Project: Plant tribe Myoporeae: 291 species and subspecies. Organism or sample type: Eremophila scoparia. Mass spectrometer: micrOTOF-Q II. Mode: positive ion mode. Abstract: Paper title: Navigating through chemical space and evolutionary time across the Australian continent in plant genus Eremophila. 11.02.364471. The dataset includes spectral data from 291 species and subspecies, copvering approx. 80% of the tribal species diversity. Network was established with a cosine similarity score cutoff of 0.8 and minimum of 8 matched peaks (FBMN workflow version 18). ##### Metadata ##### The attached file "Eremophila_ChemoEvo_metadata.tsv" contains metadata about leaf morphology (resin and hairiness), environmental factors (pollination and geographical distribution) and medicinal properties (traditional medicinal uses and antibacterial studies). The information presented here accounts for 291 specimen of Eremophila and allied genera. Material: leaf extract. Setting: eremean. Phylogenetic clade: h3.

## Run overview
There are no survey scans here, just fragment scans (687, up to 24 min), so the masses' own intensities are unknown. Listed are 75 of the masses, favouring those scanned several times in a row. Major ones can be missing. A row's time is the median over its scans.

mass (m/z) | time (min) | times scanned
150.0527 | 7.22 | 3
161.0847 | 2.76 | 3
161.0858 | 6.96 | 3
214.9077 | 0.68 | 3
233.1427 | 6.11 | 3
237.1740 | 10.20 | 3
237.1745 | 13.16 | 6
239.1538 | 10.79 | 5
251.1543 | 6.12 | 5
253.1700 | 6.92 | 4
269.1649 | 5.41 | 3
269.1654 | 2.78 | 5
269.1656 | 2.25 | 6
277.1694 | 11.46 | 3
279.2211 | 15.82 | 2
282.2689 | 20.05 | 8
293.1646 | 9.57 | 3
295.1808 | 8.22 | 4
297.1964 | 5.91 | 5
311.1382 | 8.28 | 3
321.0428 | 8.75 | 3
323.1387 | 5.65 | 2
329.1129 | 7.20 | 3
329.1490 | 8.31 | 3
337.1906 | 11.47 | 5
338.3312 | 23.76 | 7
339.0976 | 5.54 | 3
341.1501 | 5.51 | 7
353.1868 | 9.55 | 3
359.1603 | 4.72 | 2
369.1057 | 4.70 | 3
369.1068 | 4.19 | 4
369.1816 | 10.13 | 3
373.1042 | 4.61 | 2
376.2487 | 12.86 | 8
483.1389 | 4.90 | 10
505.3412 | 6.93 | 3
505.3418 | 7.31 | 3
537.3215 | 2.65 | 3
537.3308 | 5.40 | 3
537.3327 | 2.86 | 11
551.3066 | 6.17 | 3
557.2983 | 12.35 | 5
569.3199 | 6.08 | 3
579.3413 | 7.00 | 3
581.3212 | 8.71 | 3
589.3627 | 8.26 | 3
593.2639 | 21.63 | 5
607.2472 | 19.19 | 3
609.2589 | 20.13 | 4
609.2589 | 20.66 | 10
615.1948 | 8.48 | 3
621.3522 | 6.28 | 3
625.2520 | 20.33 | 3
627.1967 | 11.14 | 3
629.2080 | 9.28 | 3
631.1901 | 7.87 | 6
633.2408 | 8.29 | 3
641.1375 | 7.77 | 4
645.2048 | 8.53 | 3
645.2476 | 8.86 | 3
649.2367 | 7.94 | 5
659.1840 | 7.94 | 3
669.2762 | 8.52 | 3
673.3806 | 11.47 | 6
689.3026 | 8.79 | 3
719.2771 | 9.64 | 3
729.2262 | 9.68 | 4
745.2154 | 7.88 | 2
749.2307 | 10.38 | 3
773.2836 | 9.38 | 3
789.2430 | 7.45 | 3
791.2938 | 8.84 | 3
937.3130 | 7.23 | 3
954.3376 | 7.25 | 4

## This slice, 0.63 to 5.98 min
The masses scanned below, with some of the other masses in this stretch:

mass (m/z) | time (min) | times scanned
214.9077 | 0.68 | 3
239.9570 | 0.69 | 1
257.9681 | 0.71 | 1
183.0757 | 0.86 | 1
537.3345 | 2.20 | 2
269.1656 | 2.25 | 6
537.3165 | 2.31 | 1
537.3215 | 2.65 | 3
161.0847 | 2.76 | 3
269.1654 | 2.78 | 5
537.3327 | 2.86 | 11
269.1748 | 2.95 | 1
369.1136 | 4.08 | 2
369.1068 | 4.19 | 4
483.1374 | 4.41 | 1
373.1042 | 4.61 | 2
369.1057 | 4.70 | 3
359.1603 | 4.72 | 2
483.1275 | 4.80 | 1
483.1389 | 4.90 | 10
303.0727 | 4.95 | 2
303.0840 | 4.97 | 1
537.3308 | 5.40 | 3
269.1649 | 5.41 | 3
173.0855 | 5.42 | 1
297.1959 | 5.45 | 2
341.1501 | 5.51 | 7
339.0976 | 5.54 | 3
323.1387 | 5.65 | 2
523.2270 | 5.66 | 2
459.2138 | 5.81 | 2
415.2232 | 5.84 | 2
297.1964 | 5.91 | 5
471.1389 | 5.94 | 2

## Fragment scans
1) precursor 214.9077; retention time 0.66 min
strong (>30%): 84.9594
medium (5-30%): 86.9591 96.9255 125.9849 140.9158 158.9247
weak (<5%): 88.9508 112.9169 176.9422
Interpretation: Likely inorganic or metal-containing ion.

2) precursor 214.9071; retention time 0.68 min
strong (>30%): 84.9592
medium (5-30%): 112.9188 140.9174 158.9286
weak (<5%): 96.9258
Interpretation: Likely inorganic or metal-containing ion.

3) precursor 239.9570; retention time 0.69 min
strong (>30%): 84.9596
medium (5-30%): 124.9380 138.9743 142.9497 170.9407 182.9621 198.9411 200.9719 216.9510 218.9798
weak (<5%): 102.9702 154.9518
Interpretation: Likely inorganic or metal-containing ion.

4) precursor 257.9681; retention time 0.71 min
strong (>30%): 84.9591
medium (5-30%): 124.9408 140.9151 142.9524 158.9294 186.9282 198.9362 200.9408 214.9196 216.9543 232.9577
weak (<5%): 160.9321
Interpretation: Likely inorganic or metal-containing ion.

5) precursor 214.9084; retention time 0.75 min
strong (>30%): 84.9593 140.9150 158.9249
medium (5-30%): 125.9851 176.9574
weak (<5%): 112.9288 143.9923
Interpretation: Likely inorganic or metal-containing ion.

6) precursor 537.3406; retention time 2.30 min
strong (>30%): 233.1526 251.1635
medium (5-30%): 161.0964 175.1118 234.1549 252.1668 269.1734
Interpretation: Ion formula probably C30H49O8+.
Peaks: 269.1734 C15H25O4+; 251.1635 C15H23O3+; 233.1526 C15H21O2+; 175.1118 C12H15O+; 161.0964 C11H13O+

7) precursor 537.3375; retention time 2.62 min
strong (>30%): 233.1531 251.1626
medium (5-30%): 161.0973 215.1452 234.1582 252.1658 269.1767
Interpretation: Ion formula probably C30H49O8+. This scan alone may not settle the call.
Peaks: 269.1767 C15H25O4+; 251.1626 C15H23O3+; 233.1531 C15H21O2+; 215.1452 C15H19O+; 161.0973 C11H13O+

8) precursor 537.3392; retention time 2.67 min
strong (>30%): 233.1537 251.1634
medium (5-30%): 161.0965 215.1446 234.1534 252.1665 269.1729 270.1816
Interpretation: Ion formula probably C30H49O8+.
Peaks: 269.1729 C15H25O4+; 251.1634 C15H23O3+; 233.1537 C15H21O2+; 215.1446 C15H19O+; 161.0965 C11H13O+

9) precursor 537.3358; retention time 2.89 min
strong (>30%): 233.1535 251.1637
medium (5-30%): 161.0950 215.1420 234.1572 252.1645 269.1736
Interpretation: Ion formula probably C30H49O8+. This scan alone may not settle the call.
Peaks: 269.1736 C15H25O4+; 251.1637 C15H23O3+; 233.1535 C15H21O2+; 215.1420 C15H19O+; 161.0950 C11H13O+

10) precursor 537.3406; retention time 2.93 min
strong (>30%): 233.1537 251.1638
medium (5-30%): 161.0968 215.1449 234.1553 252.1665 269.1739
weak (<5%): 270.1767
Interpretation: Ion formula probably C30H49O8+.
Peaks: 269.1739 C15H25O4+; 251.1638 C15H23O3+; 233.1537 C15H21O2+; 215.1449 C15H19O+; 161.0968 C11H13O+

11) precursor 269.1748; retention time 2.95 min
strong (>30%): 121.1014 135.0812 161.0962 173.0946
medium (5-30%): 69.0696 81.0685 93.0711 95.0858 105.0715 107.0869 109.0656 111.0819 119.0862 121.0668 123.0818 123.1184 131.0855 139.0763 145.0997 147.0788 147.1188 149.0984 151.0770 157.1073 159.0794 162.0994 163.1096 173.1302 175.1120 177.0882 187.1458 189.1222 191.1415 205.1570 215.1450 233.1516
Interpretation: Likely formula C15H24O4 ([M+H]+, ion C15H25O4+).
Peaks: 233.1516 C15H21O2+ (loss of 2 H2O); 215.1450 C15H19O+ (loss of 3 H2O); 205.1570 C14H21O+ (loss of CH2O2 + H2O); 191.1415 C13H19O+ (loss of C2H6O3); 187.1458 C14H19+; 175.1120 C12H15O+; 173.0946 C12H13O+; 151.0770 C9H11O2+ (loss of C6H14O2); 147.0788 C10H11O+; 145.0997 C11H13+; 139.0763 C8H11O2+ (loss of C7H14O2); 135.0812 C9H11O+ (loss of C6H14O3); 131.0855 C10H11+; 123.1184 C9H15+ (loss of C6H10O4); 123.0818 C8H11O+ (loss of C7H14O3); 121.1014 C9H13+ (loss of C6H12O4); 119.0862 C9H11+ (loss of C6H14O4); 111.0819 C7H11O+ (loss of C8H14O3); 109.0656 C7H9O+ (loss of C8H16O3); 107.0869 C8H11+ (loss of C7H14O4); 105.0715 C8H9+ (loss of C7H16O4); 95.0858 C7H11+ (loss of C8H14O4); 93.0711 C7H9+ (loss of C8H16O4); 81.0685 C6H9+ (loss of C9H16O4); 69.0696 C5H9+

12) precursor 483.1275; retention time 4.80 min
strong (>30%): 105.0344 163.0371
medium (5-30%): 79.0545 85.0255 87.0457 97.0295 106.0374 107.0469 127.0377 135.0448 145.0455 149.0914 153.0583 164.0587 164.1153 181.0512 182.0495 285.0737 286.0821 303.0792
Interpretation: Ion formula probably C25H23O10+.
Peaks: 285.0737 C16H13O5+ (loss of C9H10O5); 181.0512 C9H9O4+; 163.0371 C9H7O3+; 135.0448 C8H7O2+; 127.0377 C6H7O3+; 105.0344 C7H5O+; 97.0295 C5H5O2+; 87.0457 C4H7O2+; 79.0545 C6H7+

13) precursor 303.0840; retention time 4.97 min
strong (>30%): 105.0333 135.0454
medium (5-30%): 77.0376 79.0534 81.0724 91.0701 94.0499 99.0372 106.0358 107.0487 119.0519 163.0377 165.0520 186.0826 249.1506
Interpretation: Ion formula probably C16H15O6+.
Candidates for C16H14O6 [M+H]+, with the chance of each: CC(=O)OC(C=C1C=CC(=O)O1)COC(=O)c1ccccc1, p=9%; O=C(OCC12CCC(O1)C1C(=O)OC(=O)C12)c1ccccc1, p=9%; O=C(OCC1CC2OC1C1C(=O)OC(=O)C21)c1ccccc1, p=3%; something else, p=79%
Peaks: 163.0377 C9H7O3+ (loss of C7H8O3); 135.0454 C8H7O2+ (loss of C8H8O4); 107.0487 C7H7O+ (loss of C9H8O5); 105.0333 C7H5O+ (loss of C9H10O5); 79.0534 C6H7+; 77.0376 C6H5+

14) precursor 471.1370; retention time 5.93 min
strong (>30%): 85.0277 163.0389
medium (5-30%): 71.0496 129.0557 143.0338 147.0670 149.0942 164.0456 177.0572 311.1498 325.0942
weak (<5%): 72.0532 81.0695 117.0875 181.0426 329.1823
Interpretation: Likely metal adduct ion.

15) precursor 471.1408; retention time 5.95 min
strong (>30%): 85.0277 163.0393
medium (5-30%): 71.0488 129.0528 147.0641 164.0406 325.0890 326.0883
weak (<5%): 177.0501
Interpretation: Likely metal adduct ion.

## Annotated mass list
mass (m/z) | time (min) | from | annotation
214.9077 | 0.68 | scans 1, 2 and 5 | probably an inorganic or metal-containing ion
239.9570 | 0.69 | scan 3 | probably an inorganic or metal-containing ion
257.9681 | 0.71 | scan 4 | probably an inorganic or metal-containing ion
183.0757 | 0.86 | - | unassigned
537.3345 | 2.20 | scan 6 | tentatively C30H49O8+
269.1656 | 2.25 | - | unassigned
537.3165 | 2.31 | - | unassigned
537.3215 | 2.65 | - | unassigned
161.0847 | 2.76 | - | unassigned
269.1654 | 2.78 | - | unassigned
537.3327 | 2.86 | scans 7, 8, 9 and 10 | tentatively C30H49O8+
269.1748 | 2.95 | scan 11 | probably C15H24O4 [M+H]+
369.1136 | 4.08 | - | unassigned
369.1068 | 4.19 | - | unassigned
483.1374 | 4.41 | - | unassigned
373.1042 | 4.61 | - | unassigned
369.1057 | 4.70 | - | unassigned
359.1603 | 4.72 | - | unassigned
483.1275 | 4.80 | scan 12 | tentatively C25H23O10+
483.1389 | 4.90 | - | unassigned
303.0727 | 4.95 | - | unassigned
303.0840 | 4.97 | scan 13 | tentatively C16H15O6+
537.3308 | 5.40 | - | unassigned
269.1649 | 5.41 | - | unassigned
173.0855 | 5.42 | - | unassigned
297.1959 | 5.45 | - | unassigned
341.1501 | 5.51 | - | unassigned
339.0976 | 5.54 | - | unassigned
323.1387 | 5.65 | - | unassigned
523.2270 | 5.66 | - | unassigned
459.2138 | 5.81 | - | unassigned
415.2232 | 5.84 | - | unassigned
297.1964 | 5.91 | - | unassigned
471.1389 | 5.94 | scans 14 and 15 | probably a metal adduct ion